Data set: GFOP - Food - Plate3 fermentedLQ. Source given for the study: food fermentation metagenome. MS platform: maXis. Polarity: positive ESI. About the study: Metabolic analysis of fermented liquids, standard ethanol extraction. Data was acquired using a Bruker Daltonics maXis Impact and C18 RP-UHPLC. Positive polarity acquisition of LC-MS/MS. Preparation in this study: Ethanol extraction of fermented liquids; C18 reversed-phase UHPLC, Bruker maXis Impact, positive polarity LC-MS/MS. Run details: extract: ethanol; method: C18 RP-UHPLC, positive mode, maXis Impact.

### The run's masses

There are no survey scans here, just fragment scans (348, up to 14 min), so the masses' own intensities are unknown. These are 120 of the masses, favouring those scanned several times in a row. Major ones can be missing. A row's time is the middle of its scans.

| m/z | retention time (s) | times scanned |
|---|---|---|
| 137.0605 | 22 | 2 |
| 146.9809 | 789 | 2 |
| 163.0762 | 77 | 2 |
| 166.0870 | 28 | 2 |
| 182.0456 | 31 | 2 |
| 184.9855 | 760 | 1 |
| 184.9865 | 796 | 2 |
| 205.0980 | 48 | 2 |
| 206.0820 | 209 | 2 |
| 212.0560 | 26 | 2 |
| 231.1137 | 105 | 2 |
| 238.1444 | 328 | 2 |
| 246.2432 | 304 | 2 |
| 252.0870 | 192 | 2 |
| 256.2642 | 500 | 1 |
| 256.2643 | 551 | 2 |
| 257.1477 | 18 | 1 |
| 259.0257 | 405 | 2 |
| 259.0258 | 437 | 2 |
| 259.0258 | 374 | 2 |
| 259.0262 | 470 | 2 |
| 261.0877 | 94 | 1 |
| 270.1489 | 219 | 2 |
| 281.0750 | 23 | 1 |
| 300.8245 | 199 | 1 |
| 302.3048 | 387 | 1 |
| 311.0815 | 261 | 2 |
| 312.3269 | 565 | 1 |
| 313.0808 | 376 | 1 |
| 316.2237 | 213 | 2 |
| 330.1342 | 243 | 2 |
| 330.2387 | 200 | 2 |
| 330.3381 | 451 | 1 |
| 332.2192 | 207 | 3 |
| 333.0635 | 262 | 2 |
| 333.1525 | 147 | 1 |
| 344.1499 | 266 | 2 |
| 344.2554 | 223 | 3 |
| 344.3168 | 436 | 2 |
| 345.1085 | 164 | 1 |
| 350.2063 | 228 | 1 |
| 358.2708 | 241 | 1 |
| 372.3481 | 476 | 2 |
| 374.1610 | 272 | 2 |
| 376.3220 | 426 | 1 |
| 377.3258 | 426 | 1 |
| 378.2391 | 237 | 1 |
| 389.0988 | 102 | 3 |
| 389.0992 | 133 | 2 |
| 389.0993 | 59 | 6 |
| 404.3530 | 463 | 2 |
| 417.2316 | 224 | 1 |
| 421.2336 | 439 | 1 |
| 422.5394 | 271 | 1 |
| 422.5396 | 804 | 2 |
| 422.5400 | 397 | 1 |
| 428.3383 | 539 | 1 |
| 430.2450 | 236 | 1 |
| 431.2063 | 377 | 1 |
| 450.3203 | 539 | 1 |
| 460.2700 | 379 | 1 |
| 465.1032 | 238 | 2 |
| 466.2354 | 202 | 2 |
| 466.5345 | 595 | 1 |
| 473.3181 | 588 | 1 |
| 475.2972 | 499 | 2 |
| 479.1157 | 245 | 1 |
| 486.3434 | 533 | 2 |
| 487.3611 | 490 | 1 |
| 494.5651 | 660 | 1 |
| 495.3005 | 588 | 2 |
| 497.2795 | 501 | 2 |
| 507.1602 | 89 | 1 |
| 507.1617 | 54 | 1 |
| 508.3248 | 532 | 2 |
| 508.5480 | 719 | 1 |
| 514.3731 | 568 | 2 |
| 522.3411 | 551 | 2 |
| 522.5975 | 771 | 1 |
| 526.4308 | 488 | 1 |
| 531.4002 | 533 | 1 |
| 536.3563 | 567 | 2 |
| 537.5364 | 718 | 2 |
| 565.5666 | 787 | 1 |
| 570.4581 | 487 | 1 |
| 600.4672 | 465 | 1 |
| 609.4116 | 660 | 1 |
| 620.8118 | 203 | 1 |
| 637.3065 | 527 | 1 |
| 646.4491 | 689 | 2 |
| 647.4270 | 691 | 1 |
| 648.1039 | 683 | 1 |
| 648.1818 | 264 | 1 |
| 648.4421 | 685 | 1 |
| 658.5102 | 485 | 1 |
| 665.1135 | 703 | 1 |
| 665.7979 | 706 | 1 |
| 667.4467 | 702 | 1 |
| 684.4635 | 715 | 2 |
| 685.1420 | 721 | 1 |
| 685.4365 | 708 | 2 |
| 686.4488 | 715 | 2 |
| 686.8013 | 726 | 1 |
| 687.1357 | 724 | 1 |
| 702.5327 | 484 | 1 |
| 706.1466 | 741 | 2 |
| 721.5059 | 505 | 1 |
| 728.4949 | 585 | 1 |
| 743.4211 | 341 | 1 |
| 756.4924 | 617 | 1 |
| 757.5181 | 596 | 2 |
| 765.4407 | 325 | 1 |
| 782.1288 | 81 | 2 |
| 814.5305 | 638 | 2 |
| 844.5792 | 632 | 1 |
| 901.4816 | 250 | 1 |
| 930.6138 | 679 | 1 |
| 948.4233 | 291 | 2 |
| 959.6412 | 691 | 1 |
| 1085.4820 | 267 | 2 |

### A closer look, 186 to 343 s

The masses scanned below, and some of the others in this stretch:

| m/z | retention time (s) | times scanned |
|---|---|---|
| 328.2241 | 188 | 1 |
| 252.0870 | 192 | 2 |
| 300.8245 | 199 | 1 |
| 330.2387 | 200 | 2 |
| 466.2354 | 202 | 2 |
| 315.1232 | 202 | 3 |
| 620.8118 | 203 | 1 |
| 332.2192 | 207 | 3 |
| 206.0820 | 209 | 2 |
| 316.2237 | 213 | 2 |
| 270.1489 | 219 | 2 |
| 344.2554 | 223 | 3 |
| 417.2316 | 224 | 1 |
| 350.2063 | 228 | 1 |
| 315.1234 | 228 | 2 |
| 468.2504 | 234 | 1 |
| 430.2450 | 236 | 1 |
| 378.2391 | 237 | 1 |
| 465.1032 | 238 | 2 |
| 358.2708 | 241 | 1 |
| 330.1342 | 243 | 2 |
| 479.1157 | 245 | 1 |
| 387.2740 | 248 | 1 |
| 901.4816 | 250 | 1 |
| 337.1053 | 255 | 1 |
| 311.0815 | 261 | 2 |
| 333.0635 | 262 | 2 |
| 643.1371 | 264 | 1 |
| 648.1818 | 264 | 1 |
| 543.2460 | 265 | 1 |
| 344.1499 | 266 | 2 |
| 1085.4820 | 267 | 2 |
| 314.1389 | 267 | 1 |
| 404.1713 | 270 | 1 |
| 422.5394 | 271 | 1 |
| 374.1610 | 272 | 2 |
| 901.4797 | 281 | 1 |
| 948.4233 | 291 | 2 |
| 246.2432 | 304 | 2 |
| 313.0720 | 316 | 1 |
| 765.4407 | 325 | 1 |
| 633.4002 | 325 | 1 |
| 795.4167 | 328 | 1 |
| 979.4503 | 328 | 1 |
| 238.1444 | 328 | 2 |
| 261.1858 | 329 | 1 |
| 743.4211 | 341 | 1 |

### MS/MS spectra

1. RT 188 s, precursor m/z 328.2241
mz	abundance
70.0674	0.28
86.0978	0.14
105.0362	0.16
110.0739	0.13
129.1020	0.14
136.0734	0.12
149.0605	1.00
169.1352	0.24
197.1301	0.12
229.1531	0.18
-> Best ion formula, uncertain: C16H30N3O4+. A better scan would help confirm this. (p = 0.79).
Ranked candidates for C16H29N3O4 [M+H]+:
  0.23 Pro-Val-Ile, CCC(C)C(NC(=O)C(NC(=O)C1CCCN1)C(C)C)C(=O)O
  0.08 Diprotin B, CC(C)CC(NC(=O)C1CCCN1C(=O)C(N)C(C)C)C(=O)O
  0.03 CCC(C)C(NC(=O)C1CCCN1C(=O)C(N)C(C)C)C(=O)O
  0.66 none of these
Annotated peaks:
  86.0978 C5H12N+
  129.1020 C6H13N2O+
  149.0605 C9H9O2+
  169.1352 C9H17N2O+
  197.1301 C10H17N2O2+

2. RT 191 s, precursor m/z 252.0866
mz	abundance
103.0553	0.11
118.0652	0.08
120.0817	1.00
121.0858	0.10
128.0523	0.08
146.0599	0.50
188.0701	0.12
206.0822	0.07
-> Tentatively n-carboxyacetyl-d-phenylalanine, O=C(O)CC(=O)NC(Cc1ccccc1)C(=O)O (C12H13NO5, [M+H]+). (p = 0.52).
Ranked candidates for C12H13NO5 [M+H]+:
  0.52 n-carboxyacetyl-d-phenylalanine, O=C(O)CC(=O)NC(Cc1ccccc1)C(=O)O
  0.48 none of these
Annotated peaks:
  103.0553 C8H7+
  118.0652 C8H8N+
  120.0817 C8H10N+
  146.0599 C9H8NO+
  206.0822 C11H12NO3+ (CH2O2 lost)

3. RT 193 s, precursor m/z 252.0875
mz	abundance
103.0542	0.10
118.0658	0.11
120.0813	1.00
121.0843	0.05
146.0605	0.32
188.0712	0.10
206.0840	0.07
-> Tentatively n-carboxyacetyl-d-phenylalanine, O=C(O)CC(=O)NC(Cc1ccccc1)C(=O)O (C12H13NO5, [M+H]+). (p = 0.52).
Ranked candidates for C12H13NO5 [M+H]+:
  0.52 n-carboxyacetyl-d-phenylalanine, O=C(O)CC(=O)NC(Cc1ccccc1)C(=O)O
  0.48 none of these
Annotated peaks:
  103.0542 C8H7+
  118.0658 C8H8N+
  120.0813 C8H10N+
  146.0605 C9H8NO+
  188.0712 C11H10NO2+ (CH2O2 + H2O lost)

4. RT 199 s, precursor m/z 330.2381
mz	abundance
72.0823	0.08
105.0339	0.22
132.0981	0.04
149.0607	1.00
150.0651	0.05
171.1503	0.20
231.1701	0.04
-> C16H32N3O4+; most likely C16H31N3O4 as [M+H]+. No structure assigned. (p = 0.94).
Ranked candidates for C16H31N3O4 [M+H]+:
  0.08 Val-Val-Ile, CCC(C)C(NC(=O)C(NC(=O)C(N)C(C)C)C(C)C)C(=O)O
  0.05 Val-Val-Leu, CC(C)CC(NC(=O)C(NC(=O)C(N)C(C)C)C(C)C)C(=O)O
  0.87 none of these
Annotated peaks:
  105.0339 C7H5O+
  149.0607 C9H9O2+
  171.1503 C9H19N2O+
  231.1701 C11H23N2O3+ (C5H9NO lost)

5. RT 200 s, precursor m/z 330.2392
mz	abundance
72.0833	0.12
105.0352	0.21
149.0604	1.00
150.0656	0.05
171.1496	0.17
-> C16H32N3O4+; most likely C16H31N3O4 as [M+H]+. No structure assigned. (p = 0.93). Class: Polypeptides. A better scan would help confirm this.
Ranked candidates for C16H31N3O4 [M+H]+:
  0.16 Leu-Val-Val, CC(C)CC(N)C(=O)NC(C(=O)NC(C(=O)O)C(C)C)C(C)C
  0.09 Ile-Val-Val, CCC(C)C(N)C(=O)NC(C(=O)NC(C(=O)O)C(C)C)C(C)C
  0.75 none of these
Annotated peaks:
  149.0604 C9H9O2+
  171.1496 C9H19N2O+

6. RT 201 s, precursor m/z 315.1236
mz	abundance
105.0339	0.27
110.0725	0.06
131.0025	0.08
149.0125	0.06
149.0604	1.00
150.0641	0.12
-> Tentatively Diethylene glycol dibenzoate, O=C(OCCOCCOC(=O)c1ccccc1)c1ccccc1 (C18H18O5, [M+H]+). (p = 0.69).
Ranked candidates for C18H18O5 [M+H]+:
  0.69 Diethylene glycol dibenzoate, O=C(OCCOCCOC(=O)c1ccccc1)c1ccccc1
  0.31 none of these
Annotated peaks:
  105.0339 C7H5O+
  149.0604 C9H9O2+

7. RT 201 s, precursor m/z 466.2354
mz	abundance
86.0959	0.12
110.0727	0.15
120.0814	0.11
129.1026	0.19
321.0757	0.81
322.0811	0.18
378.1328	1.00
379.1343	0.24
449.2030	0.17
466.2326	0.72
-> Fragments with one fitting formula: 120.0814 C8H10N+, 86.0959 C5H12N+.

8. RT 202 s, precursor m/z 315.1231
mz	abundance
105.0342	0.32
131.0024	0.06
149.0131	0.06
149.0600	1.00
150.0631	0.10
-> Tentatively Diethylene glycol dibenzoate, O=C(OCCOCCOC(=O)c1ccccc1)c1ccccc1 (C18H18O5, [M+H]+). (p = 0.69).
Ranked candidates for C18H18O5 [M+H]+:
  0.69 Diethylene glycol dibenzoate, O=C(OCCOCCOC(=O)c1ccccc1)c1ccccc1
  0.31 none of these
Annotated peaks:
  105.0342 C7H5O+
  149.0600 C9H9O2+

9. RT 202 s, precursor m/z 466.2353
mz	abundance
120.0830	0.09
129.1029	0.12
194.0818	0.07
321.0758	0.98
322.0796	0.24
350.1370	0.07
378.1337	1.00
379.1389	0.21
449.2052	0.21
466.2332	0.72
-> C26H32N3O5+; most likely C26H31N3O5 as [M+H]+. No structure assigned. (p = 0.94).
Ranked candidates for C26H31N3O5 [M+H]+:
  0.18 COc1cc2ccc1Oc1cc(ccc1O)C=CC(=O)NCCCCNCCCNC(=O)C=C2
  0.16 COc1cc2ccc1C=CC(=O)NCCCCNCCCNC(=O)C=Cc1ccc(O)c(c1)O2
  0.66 none of these
Annotated peaks:
  129.1029 C6H13N2O+
  194.0818 C10H12NO3+
  378.1337 C22H20NO5+ (C4H12N2 lost)
  466.2332 C26H32N3O5+ (precursor)

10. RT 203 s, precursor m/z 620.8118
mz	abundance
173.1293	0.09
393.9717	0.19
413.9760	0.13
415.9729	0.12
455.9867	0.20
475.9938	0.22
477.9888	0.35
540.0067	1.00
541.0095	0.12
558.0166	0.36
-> Reads as inorganic or metal-containing ion. (p = 0.80)

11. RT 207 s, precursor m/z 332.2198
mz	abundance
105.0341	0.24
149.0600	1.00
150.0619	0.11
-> C15H30N3O5+; most likely C15H29N3O5 as [M+H]+. No structure assigned. A better scan would help confirm this. (p = 0.88).
Ranked candidates for C15H29N3O5 [M+H]+:
  0.12 Ser-Leu-Leu, CC(C)CC(NC(=O)C(CC(C)C)NC(=O)C(N)CO)C(=O)O
  0.04 Ser-Ile-Leu, CCC(C)C(NC(=O)C(N)CO)C(=O)NC(CC(C)C)C(=O)O
  0.03 Ser-Leu-Ile, CCC(C)C(NC(=O)C(CC(C)C)NC(=O)C(N)CO)C(=O)O
  0.03 Ser-Ile-Ile, CCC(C)C(NC(=O)C(NC(=O)C(N)CO)C(C)CC)C(=O)O
  0.78 none of these
Annotated peaks:
  105.0341 C7H5O+
  149.0600 C9H9O2+

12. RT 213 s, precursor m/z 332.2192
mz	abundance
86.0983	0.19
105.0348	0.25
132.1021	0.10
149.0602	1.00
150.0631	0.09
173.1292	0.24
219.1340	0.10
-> C15H30N3O5+; most likely C15H29N3O5 as [M+H]+. No structure assigned. A better scan would help confirm this. (p = 0.89).
Ranked candidates for C15H29N3O5 [M+H]+:
  0.12 Ser-Leu-Leu, CC(C)CC(NC(=O)C(CC(C)C)NC(=O)C(N)CO)C(=O)O
  0.04 Ser-Ile-Leu, CCC(C)C(NC(=O)C(N)CO)C(=O)NC(CC(C)C)C(=O)O
  0.03 Ser-Leu-Ile, CCC(C)C(NC(=O)C(CC(C)C)NC(=O)C(N)CO)C(=O)O
  0.03 Ser-Ile-Ile, CCC(C)C(NC(=O)C(NC(=O)C(N)CO)C(C)CC)C(=O)O
  0.78 none of these
Annotated peaks:
  105.0348 C7H5O+
  132.1021 C6H14NO2+
  149.0602 C9H9O2+
  173.1292 C8H17N2O2+
  219.1340 C9H19N2O4+

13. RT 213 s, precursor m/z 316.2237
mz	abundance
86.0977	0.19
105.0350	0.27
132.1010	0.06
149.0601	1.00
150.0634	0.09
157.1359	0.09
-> C15H30N3O4+; most likely C15H29N3O4 as [M+H]+. No structure assigned. A better scan would help confirm this. (p = 0.90).
Ranked candidates for C15H29N3O4 [M+H]+:
  0.10 Ala-Leu-Leu, CC(C)CC(NC(=O)C(CC(C)C)NC(=O)C(C)N)C(=O)O
  0.04 Ala-Leu-Ile, CCC(C)C(NC(=O)C(CC(C)C)NC(=O)C(C)N)C(=O)O
  0.03 Ala-Ile-Ile, CCC(C)C(NC(=O)C(NC(=O)C(C)N)C(C)CC)C(=O)O
  0.03 Ala-Ile-Leu, CCC(C)C(NC(=O)C(C)N)C(=O)NC(CC(C)C)C(=O)O
  0.80 none of these
Annotated peaks:
  86.0977 C5H12N+
  149.0601 C9H9O2+

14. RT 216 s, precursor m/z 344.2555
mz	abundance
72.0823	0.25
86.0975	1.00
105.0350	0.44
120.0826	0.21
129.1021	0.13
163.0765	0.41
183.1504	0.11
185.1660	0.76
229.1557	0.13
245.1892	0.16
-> [M+H]+ of C17H33N3O4; a weak lead is Leu-Val-Ile, CCC(C)C(NC(=O)C(NC(=O)C(N)CC(C)C)C(C)C)C(=O)O or something close to it. (p = 0.50).
Annotated peaks:
  86.0975 C5H12N+
  129.1021 C6H13N2O+
  163.0765 C10H11O2+
  183.1504 C10H19N2O+
  185.1660 C10H21N2O+
  229.1557 C11H21N2O3+
  245.1892 C15H23N3+•

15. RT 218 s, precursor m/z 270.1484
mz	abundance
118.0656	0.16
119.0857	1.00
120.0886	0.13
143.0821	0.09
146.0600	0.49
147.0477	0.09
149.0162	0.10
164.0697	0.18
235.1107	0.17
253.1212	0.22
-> Ranked ion formulas (unconfirmed): C17H20NO2+ 0.58. The first would be C17H19NO2 as [M+H]+. Under C17H20NO2+: fragment formulas: 146.0600 C9H8NO+, 119.0857 C9H11+, 118.0656 C8H8N+. Losses from the precursor: NH3 to 253.1212, H2O + NH3 to 235.1107.

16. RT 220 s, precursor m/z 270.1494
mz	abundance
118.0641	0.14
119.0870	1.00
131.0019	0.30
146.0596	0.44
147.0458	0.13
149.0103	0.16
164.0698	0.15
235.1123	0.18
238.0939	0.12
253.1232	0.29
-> Losses from the precursor: NH3 to 253.1232, H2O + NH3 to 235.1123.

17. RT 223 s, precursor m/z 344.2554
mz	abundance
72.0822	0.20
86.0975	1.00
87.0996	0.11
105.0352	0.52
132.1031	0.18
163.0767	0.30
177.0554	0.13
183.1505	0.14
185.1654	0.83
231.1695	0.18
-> C17H34N3O4+; most likely C17H33N3O4 as [M+H]+. No structure assigned. (p = 0.73).
Ranked candidates for C17H33N3O4 [M+H]+:
  0.13 Leu-Val-Ile, CCC(C)C(NC(=O)C(NC(=O)C(N)CC(C)C)C(C)C)C(=O)O
  0.04 Ile-Val-Leu, CCC(C)C(N)C(=O)NC(C(=O)NC(CC(C)C)C(=O)O)C(C)C
  0.83 none of these
Annotated peaks:
  86.0975 C5H12N+
  132.1031 C6H14NO2+
  163.0767 C10H11O2+
  177.0554 C10H9O3+
  183.1505 C10H19N2O+
  185.1654 C10H21N2O+

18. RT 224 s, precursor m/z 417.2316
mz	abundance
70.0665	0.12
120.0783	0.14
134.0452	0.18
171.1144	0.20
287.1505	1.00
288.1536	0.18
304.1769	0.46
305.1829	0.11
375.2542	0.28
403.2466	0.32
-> No confident match or formula.

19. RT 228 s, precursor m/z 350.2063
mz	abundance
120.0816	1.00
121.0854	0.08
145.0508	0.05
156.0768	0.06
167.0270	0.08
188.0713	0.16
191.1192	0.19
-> [M+H]+ of C18H27N3O4; a weak lead is Ala-Phe-Leu, CC(C)CC(NC(=O)C(Cc1ccccc1)NC(=O)C(C)N)C(=O)O or something close to it. (p = 0.52).
Annotated peaks:
  120.0816 C8H10N+
  145.0508 C6H9O4+
  156.0768 C6H10N3O2+
  188.0713 C11H10NO2+
  191.1192 C11H15N2O+

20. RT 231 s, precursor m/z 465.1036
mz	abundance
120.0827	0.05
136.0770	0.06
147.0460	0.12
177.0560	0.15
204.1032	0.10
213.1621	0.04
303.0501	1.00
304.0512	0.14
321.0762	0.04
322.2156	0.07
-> The ion is C21H21O12+. (p = 0.99). Class: Flavonoids.
Annotated peaks:
  177.0560 C10H9O3+
  303.0501 C15H11O7+
  321.0762 C19H13O5+

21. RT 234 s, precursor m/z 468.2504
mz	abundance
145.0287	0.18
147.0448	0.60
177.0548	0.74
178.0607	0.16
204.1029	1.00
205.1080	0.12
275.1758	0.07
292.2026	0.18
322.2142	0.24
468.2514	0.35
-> [M+H]+ of C26H33N3O5; a weak lead is COc1cc(C=CC(=O)NCCCCN(CCCN)C(=O)C=Cc2ccc(O)cc2)ccc1O or something close to it. (p = 0.53). Class: Cinnamic acids and derivatives.
Ranked candidates for C26H33N3O5 [M+H]+:
  0.12 COc1cc(C=CC(=O)NCCCCN(CCCN)C(=O)C=Cc2ccc(O)cc2)ccc1O
  0.11 COc1cc(C=CC(=O)NCCCCNCCCNC(=O)C=Cc2ccc(O)cc2)ccc1O
  0.10 COc1cc(C=CC(=O)N(CCCCN)CCCNC(=O)C=Cc2ccc(O)cc2)ccc1O
  0.05 COc1cc(C=CC(=O)NCCCNCCCCNC(=O)C=Cc2ccc(O)cc2)ccc1O
  0.62 none of these
Annotated peaks:
  145.0287 C9H5O2+
  147.0448 C9H7O2+
  177.0548 C10H9O3+
  204.1029 C12H14NO2+
  275.1758 C16H23N2O2+
  292.2026 C16H26N3O2+
  322.2142 C17H28N3O3+
  468.2514 C26H34N3O5+ (precursor)

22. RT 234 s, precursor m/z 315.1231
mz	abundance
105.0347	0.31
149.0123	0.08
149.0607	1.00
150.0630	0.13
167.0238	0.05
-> Tentatively Diethylene glycol dibenzoate, O=C(OCCOCCOC(=O)c1ccccc1)c1ccccc1 (C18H18O5, [M+H]+). (p = 0.69).
Ranked candidates for C18H18O5 [M+H]+:
  0.69 Diethylene glycol dibenzoate, O=C(OCCOCCOC(=O)c1ccccc1)c1ccccc1
  0.31 none of these
Annotated peaks:
  105.0347 C7H5O+
  149.0607 C9H9O2+

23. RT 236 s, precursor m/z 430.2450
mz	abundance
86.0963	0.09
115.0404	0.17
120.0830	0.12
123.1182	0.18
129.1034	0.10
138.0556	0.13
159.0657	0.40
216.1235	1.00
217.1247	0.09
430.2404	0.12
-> [M+H]+ of C21H35NO8, probably COC(=O)CCC(=O)OCCN1C(C)(C)CC(OC(=O)CCC(=O)OC)CC1(C)C. (p = 0.75).
Ranked candidates for C21H35NO8 [M+H]+:
  0.75 COC(=O)CCC(=O)OCCN1C(C)(C)CC(OC(=O)CCC(=O)OC)CC1(C)C
  0.25 none of these
Annotated peaks:
  86.0963 C5H12N+
  115.0404 C5H7O3+ (*C(=O)CCC(=O)OC)
  123.1182 C9H15+
  138.0556 C7H8NO2+
  159.0657 C7H11O4+ (*CCOC(=O)CCC(=O)OC)
  216.1235 C10H18NO4+
  430.2404 C21H36NO8+ (precursor)

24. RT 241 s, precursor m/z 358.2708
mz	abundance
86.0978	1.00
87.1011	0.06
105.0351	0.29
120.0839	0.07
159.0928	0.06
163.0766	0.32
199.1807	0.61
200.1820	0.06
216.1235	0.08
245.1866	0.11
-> C18H36N3O4+; most likely C18H35N3O4 as [M+H]+. No structure assigned. A better scan would help confirm this. (p = 0.89).
Ranked candidates for C18H35N3O4 [M+H]+:
  0.13 Leu-leu-leu, CC(C)CC(N)C(=O)NC(CC(C)C)C(=O)NC(CC(C)C)C(=O)O
  0.03 Ile-Ile-Ile, CCC(C)C(N)C(=O)NC(C(=O)NC(C(=O)O)C(C)CC)C(C)CC
  0.84 none of these
Annotated peaks:
  86.0978 C5H12N+
  159.0928 C10H11N2+
  163.0766 C10H11O2+
  199.1807 C11H23N2O+
  216.1235 C10H18NO4+
  245.1866 C12H25N2O3+

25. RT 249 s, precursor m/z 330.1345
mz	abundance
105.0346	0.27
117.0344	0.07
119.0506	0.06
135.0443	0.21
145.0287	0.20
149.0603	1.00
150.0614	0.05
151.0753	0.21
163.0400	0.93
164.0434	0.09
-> Level 3: related to the [M+H]+ ion of n-feruloyl-3-methoxytyramine, COc1cc(C=CC(O)=NCCc2ccc(O)c(OC)c2)ccc1O, with -CH2 (-14.0157 Da). 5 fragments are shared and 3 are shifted. Likely C18H19NO5, observed as [M+H]+. The scaffold is a hypothesis.
Annotated peaks:
  105.0346 C7H5O+
  117.0344 C8H5O+
  119.0506 C8H7O+
  135.0443 C8H7O2+
  145.0287 C9H5O2+
  149.0603 C9H9O2+
  151.0753 C9H11O2+
  163.0400 C9H7O3+

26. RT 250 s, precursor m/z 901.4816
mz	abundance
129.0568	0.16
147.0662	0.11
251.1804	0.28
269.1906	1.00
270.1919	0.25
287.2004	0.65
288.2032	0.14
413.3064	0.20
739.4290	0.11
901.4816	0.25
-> The ion is C45H73O18+. (p = 0.97). Class: Steroids and steroid derivatives.
Ranked candidates:
  0.15 CC(CCC1(O)OC2CC3C4CC=C5CC(O)CC(OC6OC(CO)C(O)C(O)C6O)C5(C)C4CCC3(C)C2C1C)COC1OC(CO)C(O)C(O)C1OC1OC(C)C(O)C(O)C1O as [M+H-H2O]+
  0.09 CC(CCC1(O)OC2CC3C4CC=C5CC(O)CC(OC6OC(CO)C(O)C(O)C6OC6OC(C)C(O)C(O)C6O)C5(C)C4CCC3(C)C2C1C)COC1OC(CO)C(O)C(O)C1O as [M+H-H2O]+
  0.08 CC(CCC1(O)OC2CC3C4=CC=C5CC(OC6OC(CO)C(O)C(O)C6OC6OC(C)C(O)C(O)C6O)CCC5(C)C4CCC3(C)C2C1C)COC1OC(CO)C(O)C(O)C1O as [M+H]+
  0.04 CC1CCC2(OC1)OC1CC3C4CC=C5CC(OC6OC(CO)C(O)C(OC7OC(CO)C(O)C(O)C7O)C6OC6OC(C)C(O)C(O)C6O)CC(O)C5(C)C4CCC3(C)C1C2C as [M+H]+
  0.03 CC(CCC1(O)OC2CC3C4CC=C5CC(OC6OC(CO)C(O)C(O)C6OC6OC(C)C(O)C(O)C6O)CC(O)C5(C)C4CCC3(C)C2C1C)COC1OC(CO)C(O)C(O)C1O as [M+H-H2O]+ (in silico)
  0.61 none of these
Annotated peaks:
  147.0662 C6H11O4+
  251.1804 C19H23+
  269.1906 C19H25O+
  287.2004 C19H27O2+
  413.3064 C27H41O3+
  739.4290 C39H63O13+
  901.4816 C45H73O18+ (precursor)

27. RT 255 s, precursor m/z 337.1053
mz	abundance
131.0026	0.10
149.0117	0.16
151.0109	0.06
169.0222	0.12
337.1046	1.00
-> The ion is C18H18NaO5+. Another ion of the same compound would help confirm this.

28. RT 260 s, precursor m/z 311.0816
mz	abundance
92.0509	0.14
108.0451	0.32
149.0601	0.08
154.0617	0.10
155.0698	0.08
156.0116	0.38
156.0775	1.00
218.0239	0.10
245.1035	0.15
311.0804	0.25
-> [M+H]+ of C12H14N4O4S, probably Sulfadimethoxine, COc1cc(NS(=O)(=O)c2ccc(N)cc2)nc(OC)n1. (p = 0.78). Class: Benzene and substituted derivatives.
Ranked candidates for C12H14N4O4S [M+H]+:
  0.78 Sulfadimethoxine, COc1cc(NS(=O)(=O)c2ccc(N)cc2)nc(OC)n1
  0.09 sulphamoprine, COc1cc(OC)nc(NS(=O)(=O)c2ccc(N)cc2)n1
  0.05 Sulfadoxine, COc1ncnc(NS(=O)(=O)c2ccc(N)cc2)c1OC
  0.08 none of these
Annotated peaks:
  92.0509 C6H6N+ (*c1ccc(N)cc1)
  108.0451 C6H6NO+
  149.0601 C9H9O2+
  154.0617 C6H8N3O2+ (*Nc1cc(OC)nc(OC)n1)
  156.0116 C6H6NO2S+ (*S(=O)(=O)c1ccc(N)cc1)
  156.0775 C6H10N3O2+ (*Nc1cc(OC)nc(OC)n1)
  218.0239 C6H8N3O4S+ (*S(=O)(=O)Nc1cc(OC)nc(OC)n1)
  245.1035 C12H13N4O2+ (H2O2S lost)
  311.0804 C12H15N4O4S+ (precursor)

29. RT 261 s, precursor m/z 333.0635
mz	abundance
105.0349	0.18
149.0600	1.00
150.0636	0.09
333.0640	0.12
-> Comes out with scan 28, and together they fit one molecule, C12H14N4O4S, as [M+H]+ there and [M+Na]+ here. [M+Na]+ of C12H14N4O4S, probably Sulfadimethoxine, COc1cc(NS(=O)(=O)c2ccc(N)cc2)nc(OC)n1. (p = 0.74). Class: Benzene and substituted derivatives. Another ion of the same compound would help confirm this.
Annotated peaks:
  105.0349 C7H5O+
  149.0600 C9H9O2+
  333.0640 C12H14N4NaO4S+ (precursor)

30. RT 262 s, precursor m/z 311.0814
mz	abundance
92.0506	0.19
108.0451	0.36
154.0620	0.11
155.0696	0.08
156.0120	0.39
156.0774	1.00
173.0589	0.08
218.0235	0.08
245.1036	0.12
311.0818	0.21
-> [M+H]+ of C12H14N4O4S, probably Sulfadimethoxine, COc1cc(NS(=O)(=O)c2ccc(N)cc2)nc(OC)n1. (p = 0.79). Class: Benzene and substituted derivatives.
Ranked candidates for C12H14N4O4S [M+H]+:
  0.79 Sulfadimethoxine, COc1cc(NS(=O)(=O)c2ccc(N)cc2)nc(OC)n1
  0.09 sulphamoprine, COc1cc(OC)nc(NS(=O)(=O)c2ccc(N)cc2)n1
  0.05 Sulfadoxine, COc1ncnc(NS(=O)(=O)c2ccc(N)cc2)c1OC
  0.07 none of these
Annotated peaks:
  92.0506 C6H6N+ (*c1ccc(N)cc1)
  108.0451 C6H6NO+
  154.0620 C6H8N3O2+ (*Nc1cc(OC)nc(OC)n1)
  156.0120 C6H6NO2S+ (*S(=O)(=O)c1ccc(N)cc1)
  156.0774 C6H10N3O2+ (*Nc1cc(OC)nc(OC)n1)
  218.0235 C6H8N3O4S+ (*S(=O)(=O)Nc1cc(OC)nc(OC)n1)
  245.1036 C12H13N4O2+ (H2O2S lost)
  311.0818 C12H15N4O4S+ (precursor)

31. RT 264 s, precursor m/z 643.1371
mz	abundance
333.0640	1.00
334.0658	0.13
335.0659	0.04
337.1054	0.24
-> Comes out with scan 28, and the two masses fit one molecule, C12H14N4O4S, as [M+H]+ there and [2M+Na]+ here. So this ion is probably C24H28N8NaO8S2+.

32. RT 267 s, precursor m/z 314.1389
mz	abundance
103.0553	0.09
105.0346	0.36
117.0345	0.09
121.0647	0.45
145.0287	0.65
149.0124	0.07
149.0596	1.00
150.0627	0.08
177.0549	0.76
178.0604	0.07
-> [M+H]+ of C18H19NO4. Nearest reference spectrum feruloyltyramine, COc1cc(C=CC(=O)NCCc2ccc(O)cc2)ccc1O; the fit is partial, so an isomer is as likely. Compound class: Benzenoids > Phenols.
Annotated peaks:
  103.0553 C8H7+
  117.0345 C8H5O+
  121.0647 C8H9O+
  145.0287 C9H5O2+
  149.0596 C9H9O2+
  177.0549 C10H9O3+

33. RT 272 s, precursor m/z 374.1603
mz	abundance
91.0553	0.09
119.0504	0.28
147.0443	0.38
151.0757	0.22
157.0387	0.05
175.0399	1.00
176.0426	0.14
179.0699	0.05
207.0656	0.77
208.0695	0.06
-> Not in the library, but it fragments like n-feruloyl-3-methoxytyramine (COc1cc(C=CC(O)=NCCc2ccc(O)c(OC)c2)ccc1O) offset by +30.0106 = +CH2O. (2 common, 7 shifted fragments) That gives C20H23NO6 ([M+H]+). The link is tentative.
Annotated peaks:
  119.0504 C8H7O+
  147.0443 C9H7O2+
  151.0757 C9H11O2+
  175.0399 C10H7O3+
  207.0656 C11H11O4+

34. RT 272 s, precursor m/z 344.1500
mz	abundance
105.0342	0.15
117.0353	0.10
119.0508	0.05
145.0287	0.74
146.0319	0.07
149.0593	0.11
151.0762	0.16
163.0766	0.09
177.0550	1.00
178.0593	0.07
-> [M+H]+ of n-feruloyl-3-methoxytyramine (C19H21NO5); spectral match. COc1cc(C=CC(O)=NCCc2ccc(O)c(OC)c2)ccc1O Isomers are not excluded. Compound class: Phenylpropanoids and polyketides / Cinnamic acids and derivatives.
Annotated peaks:
  145.0287 C9H5O2+
  151.0762 C9H11O2+
  177.0550 C10H9O3+

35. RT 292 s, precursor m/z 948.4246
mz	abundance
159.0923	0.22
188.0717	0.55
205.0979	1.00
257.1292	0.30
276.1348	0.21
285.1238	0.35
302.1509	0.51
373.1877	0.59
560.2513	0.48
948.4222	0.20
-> Best ion formula, uncertain: C49H58N9O11+. (p = 0.72).
Annotated peaks:
  159.0923 C10H11N2+
  188.0717 C11H10NO2+
  205.0979 C11H13N2O2+
  257.1292 C15H17N2O2+
  276.1348 C14H18N3O3+
  285.1238 C16H17N2O3+
  302.1509 C16H20N3O3+
  948.4222 C49H58N9O11+ (precursor)

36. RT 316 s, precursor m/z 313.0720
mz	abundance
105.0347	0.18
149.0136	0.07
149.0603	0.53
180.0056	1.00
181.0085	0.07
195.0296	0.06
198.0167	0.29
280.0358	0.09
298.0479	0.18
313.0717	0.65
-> C17H13O6+; most likely C17H12O6 as [M+H]+. No structure assigned. (p = 0.96).
Ranked candidates for C17H12O6 [M+H]+:
  0.49 Betavulgarin, COc1c2c(cc3occ(-c4ccccc4O)c(=O)c13)OCO2
  0.51 none of these
Annotated peaks:
  105.0347 C7H5O+
  149.0603 C9H9O2+
  195.0296 C9H7O5+
  198.0167 C8H6O6+•
  298.0479 C16H10O6+•
  313.0717 C17H13O6+ (precursor)

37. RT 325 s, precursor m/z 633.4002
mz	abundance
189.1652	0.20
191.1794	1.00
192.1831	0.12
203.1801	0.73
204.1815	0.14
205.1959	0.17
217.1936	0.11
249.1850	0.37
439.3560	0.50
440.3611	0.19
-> [M+H]+ of C36H56O9; probably Calenduloside E, CC1(C)CCC2(C(=O)O)CCC3(C)C(=CCC4C5(C)CCC(OC6OC(C(=O)O)C(O)C(O)C6O)C(C)(C)C5CCC43C)C2C1 or a near isomer. (p = 0.79). Class: Prenol lipids.
Annotated peaks:
  189.1652 C14H21+
  191.1794 C14H23+
  203.1801 C15H23+
  205.1959 C15H25+
  249.1850 C16H25O2+

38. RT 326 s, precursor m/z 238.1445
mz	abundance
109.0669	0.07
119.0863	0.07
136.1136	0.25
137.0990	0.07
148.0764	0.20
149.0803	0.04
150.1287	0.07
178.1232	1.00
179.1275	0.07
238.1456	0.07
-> C13H20NO3+; most likely C13H19NO3 as [M+H]+. No structure assigned. A better scan would help confirm this. (p = 0.83).
Annotated peaks:
  119.0863 C9H11+
  136.1136 C9H14N+
  148.0764 C9H10NO+ (C4H10O2 lost)
  150.1287 C10H16N+ (C3H4O3 lost)
  178.1232 C11H16NO+ (C2H4O2 lost)
  238.1456 C13H20NO3+ (precursor)

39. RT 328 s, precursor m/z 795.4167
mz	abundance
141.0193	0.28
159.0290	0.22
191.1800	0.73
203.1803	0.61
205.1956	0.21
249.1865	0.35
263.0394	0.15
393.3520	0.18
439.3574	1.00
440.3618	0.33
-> [M+H]+ of C41H62O15; a weak lead is Betavulgaroside IV, CC1(C)CCC2(C(=O)O)CCC3(C)C(=CCC4C5(C)CCC(OC6OC(C(=O)O)C(O)C(OC(OCC(=O)O)C(O)C(=O)O)C6O)C(C)(C)C5CCC43C)C2C1 or something close to it. (p = 0.69).
Annotated peaks:
  141.0193 C6H5O4+
  159.0290 C6H7O5+
  191.1800 C14H23+
  203.1803 C15H23+
  205.1956 C15H25+
  249.1865 C16H25O2+
  393.3520 C29H45+
  439.3574 C30H47O2+

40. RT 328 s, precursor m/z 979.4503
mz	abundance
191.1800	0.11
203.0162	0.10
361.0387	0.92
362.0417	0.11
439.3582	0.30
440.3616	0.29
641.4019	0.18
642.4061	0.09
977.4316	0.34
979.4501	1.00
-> [M+Na]+ of C47H72O20; probably Betavulgaroside III, CC1(C)CCC2(C(=O)OC3OC(CO)C(O)C(O)C3O)CCC3(C)C(=CCC4C5(C)CCC(OC6OC(C(=O)O)C(O)C(OC(OCC(=O)O)C(O)C(=O)O)C6O)C(C)(C)C5CCC43C)C2C1 or a near isomer. (p = 0.75). Class: Prenol lipids.
Annotated peaks:
  191.1800 C14H23+
  203.0162 C5H8NaO7+
  361.0387 C11H14NaO12+
  641.4019 C36H58NaO8+
  979.4501 C47H72NaO20+ (precursor)

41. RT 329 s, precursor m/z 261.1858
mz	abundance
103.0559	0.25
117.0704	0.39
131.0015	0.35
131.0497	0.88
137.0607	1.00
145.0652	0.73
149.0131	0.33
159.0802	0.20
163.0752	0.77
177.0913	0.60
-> Tentatively Paradol, CCCCCCCC(=O)CCc1ccc(O)c(OC)c1 (C17H26O3, [M+H-H2O]+). (p = 0.66). Class: Phenols.
Ranked candidates for C17H26O3 [M+H-H2O]+:
  0.66 Paradol, CCCCCCCC(=O)CCc1ccc(O)c(OC)c1
  0.34 none of these
Annotated peaks:
  117.0704 C9H9+
  131.0497 C9H7O+
  137.0607 C8H9O2+
  145.0652 C10H9O+
  159.0802 C11H11O+
  163.0752 C10H11O2+ (C7H14 lost)
  177.0913 C11H13O2+ (C6H12 lost)

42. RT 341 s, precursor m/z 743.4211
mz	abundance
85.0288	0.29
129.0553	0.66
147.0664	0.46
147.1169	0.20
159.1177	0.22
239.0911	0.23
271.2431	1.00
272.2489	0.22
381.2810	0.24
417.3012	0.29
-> C38H63O14+; most likely C38H62O14 as [M+H]+. No structure assigned. (p = 0.76). Class: Prenol lipids.
Annotated peaks:
  85.0288 C4H5O2+
  129.0553 C6H9O3+
  147.0664 C6H11O4+
  147.1169 C11H15+
  159.1177 C12H15+
  271.2431 C20H31+
  381.2810 C26H37O2+
  417.3012 C26H41O4+

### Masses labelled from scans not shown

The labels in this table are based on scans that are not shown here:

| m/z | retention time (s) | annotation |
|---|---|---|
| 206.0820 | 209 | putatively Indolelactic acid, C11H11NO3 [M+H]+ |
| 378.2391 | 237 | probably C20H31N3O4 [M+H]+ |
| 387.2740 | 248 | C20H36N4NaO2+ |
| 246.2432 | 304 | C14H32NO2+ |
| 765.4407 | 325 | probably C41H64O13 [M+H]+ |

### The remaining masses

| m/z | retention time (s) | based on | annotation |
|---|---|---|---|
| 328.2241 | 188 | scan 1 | tentatively C16H30N3O4+ |
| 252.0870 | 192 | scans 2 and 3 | tentatively n-carboxyacetyl-d-phenylalanine, C12H13NO5 [M+H]+ |
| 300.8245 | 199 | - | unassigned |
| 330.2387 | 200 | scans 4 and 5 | probably C16H31N3O4 [M+H]+ |
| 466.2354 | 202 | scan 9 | probably C26H31N3O5 [M+H]+ |
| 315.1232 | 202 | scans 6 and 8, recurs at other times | tentatively Diethylene glycol dibenzoate, C18H18O5 [M+H]+, usually a lab contaminant (perhaps background, or a peak's tail) |
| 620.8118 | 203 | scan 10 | probably an inorganic or metal-containing ion |
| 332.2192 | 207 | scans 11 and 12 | probably C15H29N3O5 [M+H]+ |
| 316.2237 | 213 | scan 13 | probably C15H29N3O4 [M+H]+ |
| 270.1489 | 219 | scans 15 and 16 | unassigned |
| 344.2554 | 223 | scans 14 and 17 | tentatively Leu-Val-Ile or an isomer, C17H33N3O4 [M+H]+ |
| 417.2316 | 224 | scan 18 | unassigned |
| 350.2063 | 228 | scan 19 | tentatively Ala-Phe-Leu or an isomer, C18H27N3O4 [M+H]+ |
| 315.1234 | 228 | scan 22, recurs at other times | tentatively Diethylene glycol dibenzoate, C18H18O5 [M+H]+, usually a lab contaminant (perhaps background, or a peak's tail) |
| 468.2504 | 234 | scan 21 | tentatively COc1cc(C=CC(=O)NCCCCN(CCCN)C(=O)C=Cc2ccc(O)cc2)ccc1O or an isomer, C26H33N3O5 [M+H]+ |
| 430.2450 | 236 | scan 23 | likely COC(=O)CCC(=O)OCCN1C(C)(C)CC(OC(=O)CCC(=O)OC)CC1(C)C, C21H35NO8 [M+H]+, usually a lab contaminant |
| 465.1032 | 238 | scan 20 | C21H21O12+ |
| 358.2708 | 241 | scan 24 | probably C18H35N3O4 [M+H]+ |
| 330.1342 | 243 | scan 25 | probably C18H19NO5 [M+H]+ |
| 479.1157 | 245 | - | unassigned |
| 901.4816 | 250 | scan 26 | C45H73O18+ |
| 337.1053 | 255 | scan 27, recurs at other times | probably C18H18NaO5+ (perhaps background, or a peak's tail) |
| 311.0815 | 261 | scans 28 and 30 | likely Sulfadimethoxine, C12H14N4O4S [M+H]+, often an added standard |
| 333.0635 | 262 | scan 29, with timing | probably [M+Na]+ of the molecule that gives 311.0815 (likely Sulfadimethoxine), often an added standard |
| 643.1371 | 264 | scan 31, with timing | probably [2M+Na]+ of the molecule that gives 311.0815 (likely Sulfadimethoxine), often an added standard |
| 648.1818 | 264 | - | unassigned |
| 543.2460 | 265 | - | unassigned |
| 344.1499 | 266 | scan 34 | putatively n-feruloyl-3-methoxytyramine, C19H21NO5 [M+H]+ |
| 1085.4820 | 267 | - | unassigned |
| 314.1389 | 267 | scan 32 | tentatively feruloyltyramine or an isomer, C18H19NO4 [M+H]+ |
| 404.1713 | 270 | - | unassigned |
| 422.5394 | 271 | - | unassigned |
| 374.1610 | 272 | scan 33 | probably C20H23NO6 [M+H]+ |
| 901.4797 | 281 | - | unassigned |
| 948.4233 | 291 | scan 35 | tentatively C49H58N9O11+ |
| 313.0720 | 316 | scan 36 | probably C17H12O6 [M+H]+ |
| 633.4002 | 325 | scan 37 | likely Calenduloside E or an isomer, C36H56O9 [M+H]+ |
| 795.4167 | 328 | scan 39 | tentatively Betavulgaroside IV or an isomer, C41H62O15 [M+H]+ |
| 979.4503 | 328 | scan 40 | likely Betavulgaroside III or an isomer, C47H72O20 [M+Na]+ |
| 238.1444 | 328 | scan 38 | probably C13H19NO3 [M+H]+ |
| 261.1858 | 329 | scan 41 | tentatively Paradol, C17H26O3 [M+H-H2O]+ |
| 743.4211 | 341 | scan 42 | probably C38H62O14 [M+H]+ |

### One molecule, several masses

- At 261 s, 3 masses probably come from one molecule, likely Sulfadimethoxine (C12H14N4O4S), often an added standard: 311.0815 [M+H]+, 333.0635 [M+Na]+ and 643.1371 [2M+Na]+.